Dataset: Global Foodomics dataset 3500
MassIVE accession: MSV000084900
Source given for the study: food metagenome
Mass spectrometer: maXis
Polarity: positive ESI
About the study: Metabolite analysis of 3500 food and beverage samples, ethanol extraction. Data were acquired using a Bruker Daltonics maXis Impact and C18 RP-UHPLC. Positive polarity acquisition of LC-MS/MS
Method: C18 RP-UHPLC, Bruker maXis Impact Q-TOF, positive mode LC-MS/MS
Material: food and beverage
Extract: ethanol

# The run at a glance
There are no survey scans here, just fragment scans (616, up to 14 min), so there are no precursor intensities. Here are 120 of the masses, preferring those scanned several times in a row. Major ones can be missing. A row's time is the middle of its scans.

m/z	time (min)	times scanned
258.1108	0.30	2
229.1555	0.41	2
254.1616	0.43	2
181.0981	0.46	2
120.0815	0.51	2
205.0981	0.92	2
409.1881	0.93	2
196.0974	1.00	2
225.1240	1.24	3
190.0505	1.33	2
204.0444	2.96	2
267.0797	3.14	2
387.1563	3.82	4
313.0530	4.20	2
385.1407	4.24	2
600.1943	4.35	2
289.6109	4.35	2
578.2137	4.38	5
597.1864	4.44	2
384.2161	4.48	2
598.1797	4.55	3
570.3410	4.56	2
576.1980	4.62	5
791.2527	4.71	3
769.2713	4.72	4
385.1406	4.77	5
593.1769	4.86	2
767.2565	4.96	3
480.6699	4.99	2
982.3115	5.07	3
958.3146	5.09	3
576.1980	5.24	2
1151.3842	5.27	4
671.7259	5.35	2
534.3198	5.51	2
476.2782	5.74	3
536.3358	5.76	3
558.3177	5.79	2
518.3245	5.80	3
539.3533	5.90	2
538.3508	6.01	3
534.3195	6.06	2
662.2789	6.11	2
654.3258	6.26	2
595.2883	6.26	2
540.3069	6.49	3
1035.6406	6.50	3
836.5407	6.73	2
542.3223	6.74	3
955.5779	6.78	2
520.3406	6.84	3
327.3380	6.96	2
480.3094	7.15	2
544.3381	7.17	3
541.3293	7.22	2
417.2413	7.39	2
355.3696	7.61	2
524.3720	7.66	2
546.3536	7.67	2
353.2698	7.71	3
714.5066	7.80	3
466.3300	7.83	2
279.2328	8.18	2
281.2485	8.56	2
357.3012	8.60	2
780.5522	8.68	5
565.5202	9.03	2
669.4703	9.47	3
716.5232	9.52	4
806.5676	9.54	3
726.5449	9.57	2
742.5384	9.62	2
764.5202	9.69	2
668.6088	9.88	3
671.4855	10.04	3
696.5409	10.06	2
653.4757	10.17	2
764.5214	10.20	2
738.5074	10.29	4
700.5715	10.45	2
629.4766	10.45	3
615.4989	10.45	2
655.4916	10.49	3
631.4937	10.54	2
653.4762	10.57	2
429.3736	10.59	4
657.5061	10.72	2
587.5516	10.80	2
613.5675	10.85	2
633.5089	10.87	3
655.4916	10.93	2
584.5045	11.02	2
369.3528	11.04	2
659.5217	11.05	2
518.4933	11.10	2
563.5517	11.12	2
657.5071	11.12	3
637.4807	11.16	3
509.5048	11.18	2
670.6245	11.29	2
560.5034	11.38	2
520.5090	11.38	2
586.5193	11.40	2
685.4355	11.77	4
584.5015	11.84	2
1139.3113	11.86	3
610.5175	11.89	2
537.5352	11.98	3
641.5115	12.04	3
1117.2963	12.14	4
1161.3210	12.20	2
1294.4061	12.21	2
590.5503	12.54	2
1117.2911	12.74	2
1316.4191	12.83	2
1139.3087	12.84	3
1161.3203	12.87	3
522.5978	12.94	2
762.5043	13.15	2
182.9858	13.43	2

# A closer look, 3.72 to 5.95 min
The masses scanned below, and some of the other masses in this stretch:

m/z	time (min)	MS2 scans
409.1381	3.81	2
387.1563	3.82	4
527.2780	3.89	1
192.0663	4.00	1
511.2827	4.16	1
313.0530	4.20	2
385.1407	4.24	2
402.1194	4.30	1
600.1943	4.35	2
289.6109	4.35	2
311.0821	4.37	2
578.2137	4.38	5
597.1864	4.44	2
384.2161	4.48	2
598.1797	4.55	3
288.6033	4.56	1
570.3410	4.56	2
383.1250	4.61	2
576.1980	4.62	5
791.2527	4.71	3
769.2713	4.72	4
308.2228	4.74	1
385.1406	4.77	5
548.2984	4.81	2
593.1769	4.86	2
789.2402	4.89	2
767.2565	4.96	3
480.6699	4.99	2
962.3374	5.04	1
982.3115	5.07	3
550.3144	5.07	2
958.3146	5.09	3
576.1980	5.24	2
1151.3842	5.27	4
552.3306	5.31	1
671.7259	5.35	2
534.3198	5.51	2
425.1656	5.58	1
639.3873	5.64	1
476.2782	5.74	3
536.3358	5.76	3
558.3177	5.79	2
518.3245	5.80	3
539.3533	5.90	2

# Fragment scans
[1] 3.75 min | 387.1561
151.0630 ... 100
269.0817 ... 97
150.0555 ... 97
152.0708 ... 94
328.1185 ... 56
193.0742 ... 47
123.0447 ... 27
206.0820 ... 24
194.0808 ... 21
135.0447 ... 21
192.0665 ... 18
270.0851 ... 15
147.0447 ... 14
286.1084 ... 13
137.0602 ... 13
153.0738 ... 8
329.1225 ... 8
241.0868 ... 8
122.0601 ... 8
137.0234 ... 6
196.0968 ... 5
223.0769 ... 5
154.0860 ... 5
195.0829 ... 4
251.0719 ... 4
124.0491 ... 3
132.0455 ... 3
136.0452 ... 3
Peaks explained: 328.1185 C18H18NO5+, 269.0817 C16H13O4+, 206.0820 C11H12NO3+, 152.0708 C8H10NO2+, 150.0555 C8H8NO2+, 123.0447 C7H7O2+. [M+H]+ of C20H22N2O6; a weak lead is N-Acetyldopamine dimer-3, CC(=O)NCCc1ccc2c(c1)OC(NC(C)=O)C(c1ccc(O)c(O)c1)O2 or something close to it. Likely class: Benzodioxanes.
Structure candidates for C20H22N2O6 [M+H]+, most likely first:
N-Acetyldopamine dimer-3, CC(=O)NCCc1ccc2c(c1)OC(NC(C)=O)C(c1ccc(O)c(O)c1)O2 0.38
N-Acetyldopamine dimer-1, CC(=O)NCCc1ccc2c(c1)OC(c1ccc(O)c(O)c1)C(NC(C)=O)O2 0.35
other 0.27

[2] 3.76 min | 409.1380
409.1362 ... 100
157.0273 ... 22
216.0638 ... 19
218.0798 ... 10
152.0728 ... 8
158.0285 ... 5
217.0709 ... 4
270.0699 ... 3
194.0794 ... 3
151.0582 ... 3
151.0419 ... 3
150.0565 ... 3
Elutes with scan 1, and together they fit one molecule, C20H22N2O6, as [M+H]+ there and [M+Na]+ here. Without that clue: Ranked ion formulas (unconfirmed): C20H20F3N2O4+, score 0.50. The first would be C20H19F3N2O4 as [M+H]+. Under C20H20F3N2O4+: fragment formulas: 157.0273 C8H4F3+, 152.0728 C5H11FNO3+, 151.0582 C6H9F2O2+. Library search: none.

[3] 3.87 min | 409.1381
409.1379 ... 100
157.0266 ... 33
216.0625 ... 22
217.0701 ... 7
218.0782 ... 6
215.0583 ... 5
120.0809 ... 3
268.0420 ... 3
Elutes with scan 1, and the two masses fit one molecule, C20H22N2O6, as [M+H]+ there and [M+Na]+ here. So this ion is probably C20H22N2NaO6+.

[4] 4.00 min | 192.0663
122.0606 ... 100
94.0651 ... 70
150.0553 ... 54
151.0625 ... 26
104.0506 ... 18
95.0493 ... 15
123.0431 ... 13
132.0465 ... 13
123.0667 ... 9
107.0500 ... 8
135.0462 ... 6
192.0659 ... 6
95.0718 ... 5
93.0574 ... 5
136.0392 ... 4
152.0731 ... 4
The ion is C10H10NO3+.
Structure candidates for C10H9NO3 [M+H]+, most likely first:
(5-hydroxy-1H-indol-3-yl) acetate, CC(=O)Oc1c[nH]c2ccc(O)cc12 0.18
other 0.82

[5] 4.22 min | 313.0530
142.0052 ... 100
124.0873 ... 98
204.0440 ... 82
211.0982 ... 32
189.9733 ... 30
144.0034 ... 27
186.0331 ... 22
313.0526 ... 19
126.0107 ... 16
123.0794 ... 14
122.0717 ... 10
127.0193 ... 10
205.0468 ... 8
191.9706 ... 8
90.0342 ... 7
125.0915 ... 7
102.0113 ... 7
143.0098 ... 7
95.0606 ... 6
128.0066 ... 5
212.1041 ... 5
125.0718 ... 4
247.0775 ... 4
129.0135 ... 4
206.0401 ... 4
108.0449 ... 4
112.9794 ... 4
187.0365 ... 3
[M+H]+ of C12H13ClN4O2S; best candidate, uncertain: Cc1cc(C)nc(NS(=O)(=O)c2ccc(N)c(Cl)c2)n1. Likely class: Benzene and substituted derivatives.
Structure candidates for C12H13ClN4O2S [M+H]+, most likely first:
Cc1cc(C)nc(NS(=O)(=O)c2ccc(N)c(Cl)c2)n1 0.65
Cc1cc(C)nc(NS(=O)(=O)c2ccc(N)cc2Cl)n1 0.05
other 0.30

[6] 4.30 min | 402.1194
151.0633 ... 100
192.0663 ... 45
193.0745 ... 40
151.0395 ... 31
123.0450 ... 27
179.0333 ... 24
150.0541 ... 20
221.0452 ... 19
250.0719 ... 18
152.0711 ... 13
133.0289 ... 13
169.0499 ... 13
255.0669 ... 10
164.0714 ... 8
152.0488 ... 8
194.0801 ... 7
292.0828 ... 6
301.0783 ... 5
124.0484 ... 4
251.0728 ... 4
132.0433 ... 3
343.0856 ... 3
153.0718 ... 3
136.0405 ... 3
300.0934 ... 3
Peaks explained: 192.0663 C10H10NO3+, 151.0395 C8H7O3+. Ion formula probably C20H20NO8+.
Structure candidates for C20H19NO8 [M+H]+, most likely first:
CC(=O)NC1Oc2ccc(C(=O)COC(C)=O)cc2OC1c1ccc(O)c(O)c1 0.08
CC(=O)NC1Oc2cc(C(=O)COC(C)=O)ccc2OC1c1ccc(O)c(O)c1 0.05
other 0.87

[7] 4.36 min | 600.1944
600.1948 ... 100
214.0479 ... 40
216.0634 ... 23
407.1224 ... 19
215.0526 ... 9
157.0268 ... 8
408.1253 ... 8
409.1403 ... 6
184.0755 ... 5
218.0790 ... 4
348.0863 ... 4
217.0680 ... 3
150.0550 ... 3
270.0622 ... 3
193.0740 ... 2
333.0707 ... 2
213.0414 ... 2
Ion formula probably C30H31N3NaO9+.
Structure candidates for C30H31N3O9 [M+Na]+, most likely first:
CC(=O)NCCc1ccc2c(c1)OC(c1ccc3c(c1)OC(c1ccc(O)c(O)c1)C(NC(C)=O)O3)C(NC(C)=O)O2 0.09
CC(=O)NCCc1ccc2c(c1)OC(NC(C)=O)C(c1ccc3c(c1)OC(NC(C)=O)C(c1ccc(O)c(O)c1)O3)O2 0.07
CC(=O)NCCc1ccc2c(c1)OC(NC(C)=O)C(c1ccc3c(c1)OC(c1ccc(O)c(O)c1)C(NC(C)=O)O3)O2 0.05
CC(=O)NCCc1ccc2c(c1)OC(c1ccc3c(c1)OC(NC(C)=O)C(c1ccc(O)c(O)c1)O3)C(NC(C)=O)O2 0.04
other 0.75

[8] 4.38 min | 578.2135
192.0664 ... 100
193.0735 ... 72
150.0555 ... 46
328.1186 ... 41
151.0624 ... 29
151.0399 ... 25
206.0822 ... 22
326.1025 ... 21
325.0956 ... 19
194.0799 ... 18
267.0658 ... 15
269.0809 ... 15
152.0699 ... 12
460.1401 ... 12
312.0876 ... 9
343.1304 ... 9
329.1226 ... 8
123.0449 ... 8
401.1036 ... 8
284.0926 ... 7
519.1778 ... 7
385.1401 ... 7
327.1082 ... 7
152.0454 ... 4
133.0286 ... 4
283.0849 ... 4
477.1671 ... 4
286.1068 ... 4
Assigned product ions: 328.1186 C18H18NO5+, 192.0664 C10H10NO3+, 150.0555 C8H8NO2+. [M+H]+ of C30H31N3O9; a weak lead is CC(=O)NCCc1ccc2c(c1)OC(c1ccc3c(c1)OC(NC(C)=O)C(c1ccc(O)c(O)c1)O3)C(NC(C)=O)O2 or something close to it. Likely class: Benzodioxanes.
Structure candidates for C30H31N3O9 [M+H]+, most likely first:
CC(=O)NCCc1ccc2c(c1)OC(NC(C)=O)C(c1ccc3c(c1)OC(NC(C)=O)C(c1ccc(O)c(O)c1)O3)O2 0.11
CC(=O)NCCc1ccc2c(c1)OC(c1ccc3c(c1)OC(NC(C)=O)C(c1ccc(O)c(O)c1)O3)C(NC(C)=O)O2 0.11
CC(=O)NCCc1ccc2c(c1)OC(c1ccc3c(c1)OC(c1ccc(O)c(O)c1)C(NC(C)=O)O3)C(NC(C)=O)O2 0.11
CC(=O)NCCc1ccc2c(c1)OC(NC(C)=O)C(c1ccc3c(c1)OC(c1ccc(O)c(O)c1)C(NC(C)=O)O3)O2 0.10
other 0.57

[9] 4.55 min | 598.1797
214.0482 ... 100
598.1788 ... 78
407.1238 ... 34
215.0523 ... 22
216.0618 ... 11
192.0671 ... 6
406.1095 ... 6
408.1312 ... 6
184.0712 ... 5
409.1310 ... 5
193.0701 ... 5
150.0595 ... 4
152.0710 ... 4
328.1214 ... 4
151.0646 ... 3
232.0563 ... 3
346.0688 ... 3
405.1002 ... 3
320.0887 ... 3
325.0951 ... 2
Likely formula C30H29N3O9 ([M+Na]+, ion C30H29N3NaO9+). Likely class: Benzodioxanes. Another ion of the same compound would help confirm this.

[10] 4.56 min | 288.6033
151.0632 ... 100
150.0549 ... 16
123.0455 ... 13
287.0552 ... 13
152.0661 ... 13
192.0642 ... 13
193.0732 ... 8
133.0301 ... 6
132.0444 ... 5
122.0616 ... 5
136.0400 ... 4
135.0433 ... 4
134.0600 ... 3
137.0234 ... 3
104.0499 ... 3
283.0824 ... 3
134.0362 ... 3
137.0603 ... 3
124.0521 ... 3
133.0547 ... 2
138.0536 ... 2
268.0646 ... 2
Formula: undetermined. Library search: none.

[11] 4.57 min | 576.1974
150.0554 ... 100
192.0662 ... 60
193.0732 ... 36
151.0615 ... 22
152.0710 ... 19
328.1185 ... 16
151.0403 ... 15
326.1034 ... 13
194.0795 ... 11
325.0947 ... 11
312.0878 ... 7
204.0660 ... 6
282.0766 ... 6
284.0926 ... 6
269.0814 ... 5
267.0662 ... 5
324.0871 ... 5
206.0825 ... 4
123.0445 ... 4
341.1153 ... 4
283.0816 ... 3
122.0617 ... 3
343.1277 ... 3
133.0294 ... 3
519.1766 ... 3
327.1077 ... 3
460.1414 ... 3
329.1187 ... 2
Comes out with scan 9, and together they fit one molecule, C30H29N3O9, as [M+Na]+ there and [M+H]+ here. [M+H]+ of C30H29N3O9; a weak lead is CC(=O)NC=Cc1ccc2c(c1)OC(c1ccc3c(c1)OC(c1ccc(O)c(O)c1)C(NC(C)=O)O3)C(NC(C)=O)O2 or something close to it. Likely class: Benzodioxanes.
Structure candidates for C30H29N3O9 [M+H]+, most likely first:
CC(=O)NC=Cc1ccc2c(c1)OC(c1ccc3c(c1)OC(c1ccc(O)c(O)c1)C(NC(C)=O)O3)C(NC(C)=O)O2 0.37
CC(=O)NC=Cc1ccc2c(c1)OC(NC(C)=O)C(c1ccc3c(c1)OC(NC(C)=O)C(c1ccc(O)c(O)c1)O3)O2 (in silico) 0.03
other 0.60

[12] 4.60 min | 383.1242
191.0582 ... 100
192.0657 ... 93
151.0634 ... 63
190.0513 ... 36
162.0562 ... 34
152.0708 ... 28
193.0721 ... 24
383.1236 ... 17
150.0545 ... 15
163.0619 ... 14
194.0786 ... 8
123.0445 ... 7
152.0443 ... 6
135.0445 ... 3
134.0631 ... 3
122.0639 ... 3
The ion at 192.0657 would be the monomer if this is a proton-bound dimer. Ranked ion formulas (unconfirmed): C20H19N2O6+, score 0.81. The first would be C20H18N2O6 as [M+H]+. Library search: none.

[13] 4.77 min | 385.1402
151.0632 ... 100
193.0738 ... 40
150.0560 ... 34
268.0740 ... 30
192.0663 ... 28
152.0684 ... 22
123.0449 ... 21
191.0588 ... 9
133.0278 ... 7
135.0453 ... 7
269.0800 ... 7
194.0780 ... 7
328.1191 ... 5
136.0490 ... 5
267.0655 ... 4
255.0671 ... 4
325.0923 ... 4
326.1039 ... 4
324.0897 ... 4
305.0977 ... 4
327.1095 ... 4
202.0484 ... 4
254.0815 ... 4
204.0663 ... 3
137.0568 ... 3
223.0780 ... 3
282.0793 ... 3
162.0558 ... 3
[M+H]+ of C20H20N2O6; best candidate, uncertain: N-Acetyldopamine dimer-2, CC(=O)NC=Cc1ccc2c(c1)OC(c1ccc(O)c(O)c1)C(NC(C)=O)O2.
Structure candidates for C20H20N2O6 [M+H]+, most likely first:
N-Acetyldopamine dimer-2, CC(=O)NC=Cc1ccc2c(c1)OC(c1ccc(O)c(O)c1)C(NC(C)=O)O2 0.52
other 0.48

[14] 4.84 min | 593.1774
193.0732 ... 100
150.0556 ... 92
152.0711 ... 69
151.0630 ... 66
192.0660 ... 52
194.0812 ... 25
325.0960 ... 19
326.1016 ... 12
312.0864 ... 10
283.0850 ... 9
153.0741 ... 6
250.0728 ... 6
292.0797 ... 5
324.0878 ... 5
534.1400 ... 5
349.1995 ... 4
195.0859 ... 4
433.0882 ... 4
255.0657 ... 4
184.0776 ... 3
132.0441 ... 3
Ranked ion formulas (unconfirmed): C30H29N2O11+, score 0.09. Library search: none.

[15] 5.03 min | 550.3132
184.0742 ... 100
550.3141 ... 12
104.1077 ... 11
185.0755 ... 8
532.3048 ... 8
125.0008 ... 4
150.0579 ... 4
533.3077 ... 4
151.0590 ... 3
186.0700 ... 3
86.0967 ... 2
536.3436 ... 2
Assigned product ions: 532.3048 C26H47NO8P+, 184.0742 C5H15NO4P+, 104.1077 C5H14NO+. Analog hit: LPC 18:3 | [M+H]+ | delta +31.9898 | +O2. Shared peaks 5, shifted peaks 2. That gives C26H48NO9P ([M+H]+). Most simply two more oxygens, position undetermined. The formula is firmer than the structure.

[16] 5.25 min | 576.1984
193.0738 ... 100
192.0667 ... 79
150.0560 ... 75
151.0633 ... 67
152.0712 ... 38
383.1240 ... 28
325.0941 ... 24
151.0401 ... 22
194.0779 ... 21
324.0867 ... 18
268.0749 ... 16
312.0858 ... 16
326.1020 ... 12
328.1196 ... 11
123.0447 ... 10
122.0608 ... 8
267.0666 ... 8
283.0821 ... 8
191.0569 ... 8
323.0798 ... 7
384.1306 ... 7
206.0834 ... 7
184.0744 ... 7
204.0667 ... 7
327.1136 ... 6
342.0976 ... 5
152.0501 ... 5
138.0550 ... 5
Peaks explained: 383.1240 C20H19N2O6+, 325.0941 C15H17O8+, 192.0667 C10H10NO3+, 152.0712 C8H10NO2+, 151.0401 C8H7O3+, 150.0560 C8H8NO2+. [M+H]+ of C30H29N3O9; a weak lead is CC(=O)NC=Cc1ccc2c(c1)OC(c1ccc3c(c1)OC(c1ccc(O)c(O)c1)C(NC(C)=O)O3)C(NC(C)=O)O2 or something close to it. Likely class: Benzodioxanes.
Structure candidates for C30H29N3O9 [M+H]+, most likely first:
CC(=O)NC=Cc1ccc2c(c1)OC(c1ccc3c(c1)OC(c1ccc(O)c(O)c1)C(NC(C)=O)O3)C(NC(C)=O)O2 0.27
CC(=O)NC=Cc1ccc2c(c1)OC(NC(C)=O)C(c1ccc3c(c1)OC(NC(C)=O)C(c1ccc(O)c(O)c1)O3)O2 (in silico) 0.03
other 0.70

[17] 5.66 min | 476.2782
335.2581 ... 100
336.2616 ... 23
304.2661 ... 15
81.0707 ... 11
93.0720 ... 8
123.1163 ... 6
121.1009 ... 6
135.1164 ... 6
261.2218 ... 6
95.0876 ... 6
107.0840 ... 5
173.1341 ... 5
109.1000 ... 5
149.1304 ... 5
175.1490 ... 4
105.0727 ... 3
Peaks explained: 335.2581 C21H35O3+, 304.2661 C20H34NO+, 261.2218 C18H29O+, 173.1341 C13H17+, 121.1009 C9H13+, 81.0707 C6H9+. Level 3: LPE 18:3 | C23H42NO7P | [M+H]+. The chain is known only by its carbons and double bonds.

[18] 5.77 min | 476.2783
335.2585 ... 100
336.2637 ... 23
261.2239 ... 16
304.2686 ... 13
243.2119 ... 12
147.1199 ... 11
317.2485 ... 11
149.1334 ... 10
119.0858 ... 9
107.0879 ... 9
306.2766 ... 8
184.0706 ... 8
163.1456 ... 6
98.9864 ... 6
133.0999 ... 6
The ion is C23H43NO7P+. Likely class: Glycerophospholipids.

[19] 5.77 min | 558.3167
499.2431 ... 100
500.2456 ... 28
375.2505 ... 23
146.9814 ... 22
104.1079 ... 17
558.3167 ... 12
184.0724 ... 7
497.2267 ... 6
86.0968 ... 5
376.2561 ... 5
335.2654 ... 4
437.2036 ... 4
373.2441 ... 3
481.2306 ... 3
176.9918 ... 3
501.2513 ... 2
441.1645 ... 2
[M+Na]+ of PC 18:1, C26H50NO8P.

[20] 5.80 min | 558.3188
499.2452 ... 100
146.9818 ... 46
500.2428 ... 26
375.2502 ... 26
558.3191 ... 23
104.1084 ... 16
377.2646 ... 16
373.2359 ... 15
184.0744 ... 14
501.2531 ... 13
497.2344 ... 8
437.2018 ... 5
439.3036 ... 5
[M+Na]+ of PC 18:1, C26H50NO8P.

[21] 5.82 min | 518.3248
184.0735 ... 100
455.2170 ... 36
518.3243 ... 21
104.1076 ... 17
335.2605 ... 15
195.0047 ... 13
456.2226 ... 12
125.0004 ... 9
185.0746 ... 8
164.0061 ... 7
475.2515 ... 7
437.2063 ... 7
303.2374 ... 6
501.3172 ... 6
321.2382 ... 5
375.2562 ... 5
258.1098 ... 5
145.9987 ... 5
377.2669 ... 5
Fragments: 184.0735 C5H15NO4P+, 104.1076 C5H14NO+. lysophosphatidylcholine; LPC 18:3; C26H48NO7P; [M+H]+. The chain is known only by its carbons and double bonds.

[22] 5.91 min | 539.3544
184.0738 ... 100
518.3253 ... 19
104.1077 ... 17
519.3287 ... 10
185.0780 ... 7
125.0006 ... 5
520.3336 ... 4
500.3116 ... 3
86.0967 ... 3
Likely the lipid LPC 18:1;O (C26H52NO8P, [M+H]+). What was isolated is the M+1 isotope of that ion.

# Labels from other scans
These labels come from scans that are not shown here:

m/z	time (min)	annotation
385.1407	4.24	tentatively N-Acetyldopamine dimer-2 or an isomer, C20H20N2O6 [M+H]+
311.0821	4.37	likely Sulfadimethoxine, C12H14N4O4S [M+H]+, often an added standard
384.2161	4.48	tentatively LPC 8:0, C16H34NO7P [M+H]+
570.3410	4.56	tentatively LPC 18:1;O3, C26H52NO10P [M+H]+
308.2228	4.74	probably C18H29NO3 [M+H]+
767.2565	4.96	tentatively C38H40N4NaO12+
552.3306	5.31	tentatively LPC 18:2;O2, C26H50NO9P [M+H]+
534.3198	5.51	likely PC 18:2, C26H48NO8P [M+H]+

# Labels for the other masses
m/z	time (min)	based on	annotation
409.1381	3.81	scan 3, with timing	probably [M+Na]+ of the molecule that gives 387.1563 (tentatively N-Acetyldopamine dimer-3 or an isomer)
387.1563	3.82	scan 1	tentatively N-Acetyldopamine dimer-3 or an isomer, C20H22N2O6 [M+H]+
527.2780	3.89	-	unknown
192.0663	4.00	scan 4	C10H10NO3+
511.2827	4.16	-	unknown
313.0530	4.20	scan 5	tentatively Cc1cc(C)nc(NS(=O)(=O)c2ccc(N)c(Cl)c2)n1, C12H13ClN4O2S [M+H]+, often an added standard
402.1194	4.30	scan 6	tentatively C20H20NO8+
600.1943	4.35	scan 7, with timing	probably [M+Na]+ of the molecule that gives 578.2137 (C30H31N3O9)
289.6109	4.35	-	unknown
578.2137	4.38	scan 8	tentatively CC(=O)NCCc1ccc2c(c1)OC(c1ccc3c(c1)OC(NC(C)=O)C(c1ccc(O)c(O)c1)O3)C(NC(C)=O)O2 or an isomer, C30H31N3O9 [M+H]+
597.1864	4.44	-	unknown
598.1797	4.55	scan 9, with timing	probably [M+Na]+ of the molecule that gives 576.1980 (C30H29N3O9)
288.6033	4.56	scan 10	unknown
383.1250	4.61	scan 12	unknown
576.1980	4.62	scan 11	tentatively CC(=O)NC=Cc1ccc2c(c1)OC(c1ccc3c(c1)OC(c1ccc(O)c(O)c1)C(NC(C)=O)O3)C(NC(C)=O)O2 or an isomer, C30H29N3O9 [M+H]+
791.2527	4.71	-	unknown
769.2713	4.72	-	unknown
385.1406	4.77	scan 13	tentatively N-Acetyldopamine dimer-2, C20H20N2O6 [M+H]+
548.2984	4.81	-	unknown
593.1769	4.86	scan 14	unknown
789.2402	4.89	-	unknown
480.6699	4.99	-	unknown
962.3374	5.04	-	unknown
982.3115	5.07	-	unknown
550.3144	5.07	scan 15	probably C26H48NO9P [M+H]+
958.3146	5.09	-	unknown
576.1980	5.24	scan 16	tentatively CC(=O)NC=Cc1ccc2c(c1)OC(c1ccc3c(c1)OC(c1ccc(O)c(O)c1)C(NC(C)=O)O3)C(NC(C)=O)O2 or an isomer, C30H29N3O9 [M+H]+
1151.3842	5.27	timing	probably [2M+H]+ of the molecule that gives 576.1980 (C30H29N3O9)
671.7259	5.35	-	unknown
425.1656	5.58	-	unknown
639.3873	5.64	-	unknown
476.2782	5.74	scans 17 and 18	LPE 18:3, C23H42NO7P [M+H]+
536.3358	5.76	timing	probably [M+H]+ of the molecule that gives 558.3177 (PC 18:1)
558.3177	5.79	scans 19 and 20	PC 18:1, C26H50NO8P [M+Na]+
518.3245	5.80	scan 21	LPC 18:3, C26H48NO7P [M+H]+
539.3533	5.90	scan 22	perhaps an isotope peak of C26H53NO8P+

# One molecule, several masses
- At 3.82 min, 2 masses probably come from one molecule, tentatively N-Acetyldopamine dimer-3 or an isomer (C20H22N2O6): 387.1563 [M+H]+ and 409.1381 [M+Na]+.
- At 4.38 min, 2 masses probably come from one molecule, tentatively CC(=O)NCCc1ccc2c(c1)OC(c1ccc3c(c1)OC(NC(C)=O)C(c1ccc(O)c(O)c1)O3)C(NC(C)=O)O2 or an isomer (C30H31N3O9): 578.2137 [M+H]+ and 600.1943 [M+Na]+.
- At 4.62 min, 2 masses probably come from one molecule, tentatively CC(=O)NC=Cc1ccc2c(c1)OC(c1ccc3c(c1)OC(c1ccc(O)c(O)c1)C(NC(C)=O)O3)C(NC(C)=O)O2 or an isomer (C30H29N3O9): 576.1980 [M+H]+ and 598.1797 [M+Na]+.
- At 5.24 min, 2 masses probably come from one molecule, tentatively CC(=O)NC=Cc1ccc2c(c1)OC(c1ccc3c(c1)OC(c1ccc(O)c(O)c1)C(NC(C)=O)O3)C(NC(C)=O)O2 or an isomer (C30H29N3O9): 576.1980 [M+H]+ and 1151.3842 [2M+H]+.
- At 5.79 min, 2 masses probably come from one molecule, PC 18:1 (C26H50NO8P): 558.3177 [M+Na]+ and 536.3358 [M+H]+.